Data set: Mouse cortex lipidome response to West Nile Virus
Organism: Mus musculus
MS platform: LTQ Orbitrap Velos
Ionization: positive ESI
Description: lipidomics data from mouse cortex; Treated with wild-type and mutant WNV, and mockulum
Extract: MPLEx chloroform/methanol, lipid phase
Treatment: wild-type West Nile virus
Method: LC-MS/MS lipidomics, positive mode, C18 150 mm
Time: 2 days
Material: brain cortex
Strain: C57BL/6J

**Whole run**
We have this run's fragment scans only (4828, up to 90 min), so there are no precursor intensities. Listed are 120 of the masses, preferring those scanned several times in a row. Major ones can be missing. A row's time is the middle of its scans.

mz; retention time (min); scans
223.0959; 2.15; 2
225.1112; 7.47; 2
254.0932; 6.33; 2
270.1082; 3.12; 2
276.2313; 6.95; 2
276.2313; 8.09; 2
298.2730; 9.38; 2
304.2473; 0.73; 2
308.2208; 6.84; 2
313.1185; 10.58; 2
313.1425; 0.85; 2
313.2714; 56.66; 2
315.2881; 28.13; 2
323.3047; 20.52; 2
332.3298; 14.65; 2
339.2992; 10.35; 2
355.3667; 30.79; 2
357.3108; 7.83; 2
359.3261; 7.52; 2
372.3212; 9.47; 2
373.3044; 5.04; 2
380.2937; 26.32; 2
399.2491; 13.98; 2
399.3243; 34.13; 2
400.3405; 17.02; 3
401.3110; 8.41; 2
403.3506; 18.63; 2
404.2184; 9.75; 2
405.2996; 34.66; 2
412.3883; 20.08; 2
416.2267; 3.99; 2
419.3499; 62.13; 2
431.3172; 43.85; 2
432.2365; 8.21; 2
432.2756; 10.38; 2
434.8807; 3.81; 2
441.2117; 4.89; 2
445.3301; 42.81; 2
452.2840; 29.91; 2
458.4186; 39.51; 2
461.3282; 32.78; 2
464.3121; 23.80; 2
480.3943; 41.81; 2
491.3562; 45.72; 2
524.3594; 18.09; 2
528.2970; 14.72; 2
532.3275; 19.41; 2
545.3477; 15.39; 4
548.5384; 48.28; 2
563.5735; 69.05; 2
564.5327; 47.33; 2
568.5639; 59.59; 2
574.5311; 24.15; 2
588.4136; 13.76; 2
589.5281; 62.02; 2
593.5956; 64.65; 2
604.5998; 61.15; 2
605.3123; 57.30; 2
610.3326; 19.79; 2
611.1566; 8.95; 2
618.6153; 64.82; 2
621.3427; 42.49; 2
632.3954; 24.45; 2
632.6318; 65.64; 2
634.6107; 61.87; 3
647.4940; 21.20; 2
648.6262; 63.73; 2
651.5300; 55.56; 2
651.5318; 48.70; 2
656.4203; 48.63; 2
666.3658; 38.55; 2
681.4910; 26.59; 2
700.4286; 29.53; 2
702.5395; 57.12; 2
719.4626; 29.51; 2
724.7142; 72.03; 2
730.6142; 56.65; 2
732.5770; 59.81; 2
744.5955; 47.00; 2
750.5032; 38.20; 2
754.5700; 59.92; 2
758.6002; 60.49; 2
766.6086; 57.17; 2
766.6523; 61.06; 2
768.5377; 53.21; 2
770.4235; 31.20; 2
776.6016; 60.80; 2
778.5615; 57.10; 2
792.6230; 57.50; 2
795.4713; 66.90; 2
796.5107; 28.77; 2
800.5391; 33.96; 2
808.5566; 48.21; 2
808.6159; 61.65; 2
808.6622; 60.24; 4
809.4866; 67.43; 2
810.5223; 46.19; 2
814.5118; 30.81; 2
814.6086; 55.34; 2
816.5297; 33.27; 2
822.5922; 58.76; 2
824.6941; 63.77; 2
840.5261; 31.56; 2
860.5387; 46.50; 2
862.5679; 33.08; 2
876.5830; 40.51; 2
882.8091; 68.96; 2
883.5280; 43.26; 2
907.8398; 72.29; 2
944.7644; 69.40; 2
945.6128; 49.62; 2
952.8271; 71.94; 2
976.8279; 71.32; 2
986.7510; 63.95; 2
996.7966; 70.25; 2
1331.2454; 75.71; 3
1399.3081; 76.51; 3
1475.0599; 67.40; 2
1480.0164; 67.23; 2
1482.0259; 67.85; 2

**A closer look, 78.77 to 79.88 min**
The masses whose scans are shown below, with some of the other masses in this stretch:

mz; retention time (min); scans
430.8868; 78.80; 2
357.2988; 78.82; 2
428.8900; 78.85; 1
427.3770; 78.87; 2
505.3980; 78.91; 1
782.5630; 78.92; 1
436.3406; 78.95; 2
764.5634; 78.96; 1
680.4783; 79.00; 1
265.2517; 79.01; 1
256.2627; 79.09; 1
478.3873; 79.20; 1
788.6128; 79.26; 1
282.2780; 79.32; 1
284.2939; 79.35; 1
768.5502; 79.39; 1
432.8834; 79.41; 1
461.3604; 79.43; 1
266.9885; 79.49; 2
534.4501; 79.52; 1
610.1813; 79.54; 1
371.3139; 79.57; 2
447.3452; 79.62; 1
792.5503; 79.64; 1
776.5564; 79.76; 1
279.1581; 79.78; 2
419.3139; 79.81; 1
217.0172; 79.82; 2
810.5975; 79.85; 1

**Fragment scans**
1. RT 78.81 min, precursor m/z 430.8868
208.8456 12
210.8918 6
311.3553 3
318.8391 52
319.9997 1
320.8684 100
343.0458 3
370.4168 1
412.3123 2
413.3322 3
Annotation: Tentative formulas, best first: C8H9BrNaO12S+, score 0.70. The first would be C8H9BrO12S as [M+Na]+. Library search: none.

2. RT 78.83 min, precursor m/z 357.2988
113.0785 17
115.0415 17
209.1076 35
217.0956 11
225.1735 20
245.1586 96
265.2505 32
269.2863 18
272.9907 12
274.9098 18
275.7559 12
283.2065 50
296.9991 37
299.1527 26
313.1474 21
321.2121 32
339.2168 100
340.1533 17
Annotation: The ion is C21H41O4+. This scan alone may not settle the call. Some main peaks are unassigned, so the spectrum may be mixed.

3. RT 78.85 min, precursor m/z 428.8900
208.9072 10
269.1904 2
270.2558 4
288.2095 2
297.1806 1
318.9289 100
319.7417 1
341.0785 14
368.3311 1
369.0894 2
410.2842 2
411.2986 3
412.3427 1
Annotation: The ion is C9H16Cl6O4P+. This scan alone may not settle the call. Some main peaks are unassigned, so the spectrum may be mixed.

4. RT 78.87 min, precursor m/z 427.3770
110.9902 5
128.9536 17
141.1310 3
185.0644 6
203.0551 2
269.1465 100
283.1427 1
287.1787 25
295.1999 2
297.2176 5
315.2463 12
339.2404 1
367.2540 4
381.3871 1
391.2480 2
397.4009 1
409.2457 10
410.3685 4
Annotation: The ion is C26H51O4+. This scan alone may not settle the call. Some main peaks are unassigned, so the spectrum may be mixed.

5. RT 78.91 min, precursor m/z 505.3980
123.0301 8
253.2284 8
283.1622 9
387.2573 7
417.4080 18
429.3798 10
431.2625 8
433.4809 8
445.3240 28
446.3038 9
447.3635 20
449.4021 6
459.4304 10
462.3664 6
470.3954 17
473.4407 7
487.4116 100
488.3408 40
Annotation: Tentative composition C30H53N2O4+. This scan alone may not settle the call. Some main peaks are unassigned, so the spectrum may be mixed.

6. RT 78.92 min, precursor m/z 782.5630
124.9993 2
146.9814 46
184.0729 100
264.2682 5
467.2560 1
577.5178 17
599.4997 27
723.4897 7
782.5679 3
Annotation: The ion is C42H82NNaO8P+. (p = 0.97). Class: Glycerophospholipids.
Peak formulas, by exact mass: 782.5679 precursor | 723.4897 C39H73NaO8P+ (C3H9N lost) | 264.2682 C18H34N+ | 146.9814 C2H5NaO4P+

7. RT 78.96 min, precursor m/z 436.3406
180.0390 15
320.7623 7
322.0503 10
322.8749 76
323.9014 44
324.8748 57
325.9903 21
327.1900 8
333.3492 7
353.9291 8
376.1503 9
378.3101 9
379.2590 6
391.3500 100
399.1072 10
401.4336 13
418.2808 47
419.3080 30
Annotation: Tentative composition C26H46NO4+. Some main peaks are unassigned, so the spectrum may be mixed.

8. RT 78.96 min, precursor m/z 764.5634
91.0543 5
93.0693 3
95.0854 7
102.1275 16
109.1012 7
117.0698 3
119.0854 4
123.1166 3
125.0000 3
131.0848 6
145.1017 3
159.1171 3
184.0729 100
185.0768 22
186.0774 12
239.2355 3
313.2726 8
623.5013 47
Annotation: By mass alone: 131.0848 C10H11+, 109.1012 C8H13+, 102.1275 C6H16N+, 95.0854 C7H11+. Formula: undetermined. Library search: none.

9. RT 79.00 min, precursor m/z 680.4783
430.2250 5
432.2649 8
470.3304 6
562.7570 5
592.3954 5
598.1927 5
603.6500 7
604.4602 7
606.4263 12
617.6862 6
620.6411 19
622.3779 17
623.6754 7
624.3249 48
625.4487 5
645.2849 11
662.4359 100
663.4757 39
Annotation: Tentative composition C42H67NO4P+. This ion alone may not settle the call. Some main peaks are unassigned, so the spectrum may be mixed.

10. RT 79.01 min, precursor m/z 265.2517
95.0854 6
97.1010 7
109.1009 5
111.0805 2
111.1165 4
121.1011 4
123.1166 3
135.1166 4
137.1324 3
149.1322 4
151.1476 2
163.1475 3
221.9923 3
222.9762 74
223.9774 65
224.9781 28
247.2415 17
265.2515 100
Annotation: The ion is C18H33O+.

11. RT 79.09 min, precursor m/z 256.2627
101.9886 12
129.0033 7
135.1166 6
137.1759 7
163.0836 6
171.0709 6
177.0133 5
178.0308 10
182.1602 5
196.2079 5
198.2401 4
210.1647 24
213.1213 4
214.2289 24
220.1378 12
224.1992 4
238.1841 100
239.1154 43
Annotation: Tentative composition C16H34NO+.

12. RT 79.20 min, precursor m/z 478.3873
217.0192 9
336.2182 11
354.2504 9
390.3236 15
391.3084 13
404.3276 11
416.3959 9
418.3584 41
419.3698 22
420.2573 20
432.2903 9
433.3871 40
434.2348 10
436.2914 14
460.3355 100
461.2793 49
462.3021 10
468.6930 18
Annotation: Tentative composition C29H52NO4+. This scan alone may not settle the call.

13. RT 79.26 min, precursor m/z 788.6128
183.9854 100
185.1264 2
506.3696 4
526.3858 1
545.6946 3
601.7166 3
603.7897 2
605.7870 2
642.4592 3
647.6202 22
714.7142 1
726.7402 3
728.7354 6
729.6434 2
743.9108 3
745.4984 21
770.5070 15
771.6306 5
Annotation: Tentative composition C44H87NO8P+. This scan alone may not settle the call.

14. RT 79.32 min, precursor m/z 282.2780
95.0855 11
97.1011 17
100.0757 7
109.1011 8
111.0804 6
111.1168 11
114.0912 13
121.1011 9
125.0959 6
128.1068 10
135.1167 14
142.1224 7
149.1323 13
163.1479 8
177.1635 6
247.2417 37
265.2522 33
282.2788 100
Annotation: A weak lead: FA 18:1 amide, C18H35NO, [M+H]+. (p = 0.53).
Peak formulas, by exact mass: 282.2788 precursor | 265.2522 C18H33O+ (NH3 lost) | 247.2417 C18H31+ (H2O + NH3 lost) | 149.1323 C11H17+ | 142.1224 C8H16NO+ | 135.1167 C10H15+ | 128.1068 C7H14NO+ | 125.0959 C8H13O+ | 121.1011 C9H13+ | 114.0912 C6H12NO+ | 111.1168 C8H15+ | 111.0804 C7H11O+ | 109.1011 C8H13+ | 100.0757 C5H10NO+ | 97.1011 C7H13+ | 95.0855 C7H11+

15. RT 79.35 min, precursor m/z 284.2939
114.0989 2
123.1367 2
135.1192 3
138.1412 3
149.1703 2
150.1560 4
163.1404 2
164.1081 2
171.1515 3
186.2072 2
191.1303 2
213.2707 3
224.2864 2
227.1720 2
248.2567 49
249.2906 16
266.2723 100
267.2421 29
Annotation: Tentative composition C18H38NO+.

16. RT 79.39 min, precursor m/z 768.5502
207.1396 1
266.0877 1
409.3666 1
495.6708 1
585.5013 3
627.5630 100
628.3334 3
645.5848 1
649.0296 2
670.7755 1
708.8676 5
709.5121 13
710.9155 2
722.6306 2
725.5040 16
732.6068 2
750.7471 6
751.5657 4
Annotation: A weak lead: PA 40:5, C43H75O8P, [M+NH4]+. This scan alone may not settle the call. (p = 0.69).
Peak formulas, by exact mass: 709.5121 C41H74O7P+ (C2H5NO lost)

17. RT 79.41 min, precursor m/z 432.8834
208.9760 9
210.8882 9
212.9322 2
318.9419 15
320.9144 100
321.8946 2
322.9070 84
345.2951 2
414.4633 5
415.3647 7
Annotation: Likely inorganic or metal-containing ion. This scan alone may not settle the call. (p = 0.78)

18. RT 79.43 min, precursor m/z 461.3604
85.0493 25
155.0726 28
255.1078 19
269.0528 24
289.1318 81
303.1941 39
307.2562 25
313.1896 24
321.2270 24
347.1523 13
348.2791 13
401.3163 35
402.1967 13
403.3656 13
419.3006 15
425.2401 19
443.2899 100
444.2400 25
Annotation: Tentative composition C29H49O4+.

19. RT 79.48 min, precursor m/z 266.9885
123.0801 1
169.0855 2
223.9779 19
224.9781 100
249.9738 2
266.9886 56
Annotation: Likely inorganic or metal-containing ion. (p = 0.80)

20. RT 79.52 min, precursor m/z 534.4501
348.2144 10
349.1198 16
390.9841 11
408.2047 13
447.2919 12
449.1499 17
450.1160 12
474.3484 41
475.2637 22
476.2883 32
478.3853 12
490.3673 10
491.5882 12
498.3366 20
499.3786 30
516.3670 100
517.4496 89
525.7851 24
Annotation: Tentative composition C33H60NO4+. This scan alone may not settle the call. Some main peaks are unassigned, so the spectrum may be mixed.

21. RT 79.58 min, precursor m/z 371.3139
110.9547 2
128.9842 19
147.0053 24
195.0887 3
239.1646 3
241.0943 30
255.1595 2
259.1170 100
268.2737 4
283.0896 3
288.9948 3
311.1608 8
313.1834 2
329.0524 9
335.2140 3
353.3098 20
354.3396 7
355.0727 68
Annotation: The ion is C22H43O4+. This scan alone may not settle the call. Some main peaks are unassigned, so the spectrum may be mixed.

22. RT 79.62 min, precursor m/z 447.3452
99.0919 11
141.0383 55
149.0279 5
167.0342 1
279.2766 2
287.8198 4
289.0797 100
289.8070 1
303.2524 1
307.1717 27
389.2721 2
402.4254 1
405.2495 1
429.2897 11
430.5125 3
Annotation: Tentative composition C28H47O4+. This scan alone may not settle the call. Some main peaks are unassigned, so the spectrum may be mixed.

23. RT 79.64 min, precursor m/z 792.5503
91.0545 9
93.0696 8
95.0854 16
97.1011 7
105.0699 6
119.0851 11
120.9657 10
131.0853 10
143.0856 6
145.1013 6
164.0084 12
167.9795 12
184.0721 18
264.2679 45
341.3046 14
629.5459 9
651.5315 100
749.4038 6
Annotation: The ion is C45H79NO8P+.

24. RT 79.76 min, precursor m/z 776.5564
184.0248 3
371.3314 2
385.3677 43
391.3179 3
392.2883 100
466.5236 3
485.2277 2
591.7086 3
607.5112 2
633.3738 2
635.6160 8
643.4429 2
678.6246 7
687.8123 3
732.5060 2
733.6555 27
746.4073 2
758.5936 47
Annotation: Tentative composition C45H79NO7P+.

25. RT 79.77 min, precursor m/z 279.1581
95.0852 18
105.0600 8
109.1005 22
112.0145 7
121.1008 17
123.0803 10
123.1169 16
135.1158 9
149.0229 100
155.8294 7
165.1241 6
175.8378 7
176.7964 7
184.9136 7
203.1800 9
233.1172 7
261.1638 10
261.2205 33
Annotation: C16H23O4+; most likely C16H22O4 as [M+H]+. No structure assigned. (p = 0.95). Class: Benzene and substituted derivatives.
Peak formulas, by exact mass: 233.1172 C14H17O3+ (C2H6O lost) | 149.0229 C8H5O3+ | 135.1158 C10H15+ | 123.1169 C9H15+ | 123.0803 C8H11O+ | 121.1008 C9H13+ | 109.1005 C8H13+ | 95.0852 C7H11+

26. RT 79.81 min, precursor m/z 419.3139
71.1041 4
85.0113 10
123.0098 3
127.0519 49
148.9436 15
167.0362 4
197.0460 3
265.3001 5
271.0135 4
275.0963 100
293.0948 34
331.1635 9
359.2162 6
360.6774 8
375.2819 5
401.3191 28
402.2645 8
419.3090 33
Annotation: The ion is C26H43O4+. This scan alone may not settle the call. Some main peaks are unassigned, so the spectrum may be mixed.

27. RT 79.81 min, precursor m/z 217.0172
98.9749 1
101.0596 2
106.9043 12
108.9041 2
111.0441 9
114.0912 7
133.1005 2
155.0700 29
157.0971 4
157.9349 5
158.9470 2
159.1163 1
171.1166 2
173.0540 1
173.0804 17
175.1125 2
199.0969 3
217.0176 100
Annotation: By mass alone: 111.0441 C6H7O2+. Formula: undetermined. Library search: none.

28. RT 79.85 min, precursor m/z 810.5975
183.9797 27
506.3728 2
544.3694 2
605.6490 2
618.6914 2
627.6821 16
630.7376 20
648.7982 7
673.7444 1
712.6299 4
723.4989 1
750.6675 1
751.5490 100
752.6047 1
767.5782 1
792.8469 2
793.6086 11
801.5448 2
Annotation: Tentative composition C46H85NO8P+. (p = 0.79).
Peak formulas, by exact mass: 751.5490 C43H78NO7P+•

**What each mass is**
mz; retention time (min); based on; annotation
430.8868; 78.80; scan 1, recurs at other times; not assigned (perhaps background, or a peak's tail)
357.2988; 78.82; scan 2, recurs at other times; probably C21H41O4+ (the spectrum may be mixed) (perhaps background, or a peak's tail)
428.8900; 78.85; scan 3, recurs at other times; probably C9H16Cl6O4P+ (the spectrum may be mixed) (perhaps background, or a peak's tail)
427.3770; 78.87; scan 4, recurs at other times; probably C26H51O4+ (the spectrum may be mixed) (perhaps background, or a peak's tail)
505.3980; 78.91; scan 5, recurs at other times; tentatively C30H53N2O4+ (the spectrum may be mixed) (perhaps background, or a peak's tail)
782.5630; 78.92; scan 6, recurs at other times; C42H82NNaO8P+ (perhaps background, or a peak's tail)
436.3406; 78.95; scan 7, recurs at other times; tentatively C26H46NO4+ (the spectrum may be mixed) (perhaps background, or a peak's tail)
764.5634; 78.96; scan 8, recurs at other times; not assigned (perhaps background, or a peak's tail)
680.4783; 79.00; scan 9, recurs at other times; tentatively C42H67NO4P+ (the spectrum may be mixed) (perhaps background, or a peak's tail)
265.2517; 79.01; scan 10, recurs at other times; probably C18H33O+ (perhaps background, or a peak's tail)
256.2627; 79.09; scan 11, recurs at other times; tentatively C16H34NO+ (perhaps background, or a peak's tail)
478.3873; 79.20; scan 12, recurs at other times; tentatively C29H52NO4+ (perhaps background, or a peak's tail)
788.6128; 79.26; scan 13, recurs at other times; tentatively C44H87NO8P+ (perhaps background, or a peak's tail)
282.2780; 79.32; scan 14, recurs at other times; tentatively FA 18:1 amide, C18H35NO [M+H]+, usually a lab contaminant (perhaps background, or a peak's tail)
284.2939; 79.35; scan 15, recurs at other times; tentatively C18H38NO+ (perhaps background, or a peak's tail)
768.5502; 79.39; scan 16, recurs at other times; tentatively PA 40:5, C43H75O8P [M+NH4]+ (perhaps background, or a peak's tail)
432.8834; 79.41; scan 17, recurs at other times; probably an inorganic or metal-containing ion (perhaps background, or a peak's tail)
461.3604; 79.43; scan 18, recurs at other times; tentatively C29H49O4+ (perhaps background, or a peak's tail)
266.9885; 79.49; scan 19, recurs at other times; probably an inorganic or metal-containing ion (perhaps background, or a peak's tail)
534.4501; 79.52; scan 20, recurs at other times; tentatively C33H60NO4+ (the spectrum may be mixed) (perhaps background, or a peak's tail)
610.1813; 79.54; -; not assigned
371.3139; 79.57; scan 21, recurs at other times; probably C22H43O4+ (the spectrum may be mixed) (perhaps background, or a peak's tail)
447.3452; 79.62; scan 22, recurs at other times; tentatively C28H47O4+ (the spectrum may be mixed) (perhaps background, or a peak's tail)
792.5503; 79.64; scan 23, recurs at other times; probably C45H79NO8P+ (perhaps background, or a peak's tail)
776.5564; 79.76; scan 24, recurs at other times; tentatively C45H79NO7P+ (perhaps background, or a peak's tail)
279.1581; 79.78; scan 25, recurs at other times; probably C16H22O4 [M+H]+ (perhaps background, or a peak's tail)
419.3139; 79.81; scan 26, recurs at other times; probably C26H43O4+ (the spectrum may be mixed) (perhaps background, or a peak's tail)
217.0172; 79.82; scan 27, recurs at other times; not assigned (perhaps background, or a peak's tail)
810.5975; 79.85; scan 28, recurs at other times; tentatively C46H85NO8P+ (perhaps background, or a peak's tail)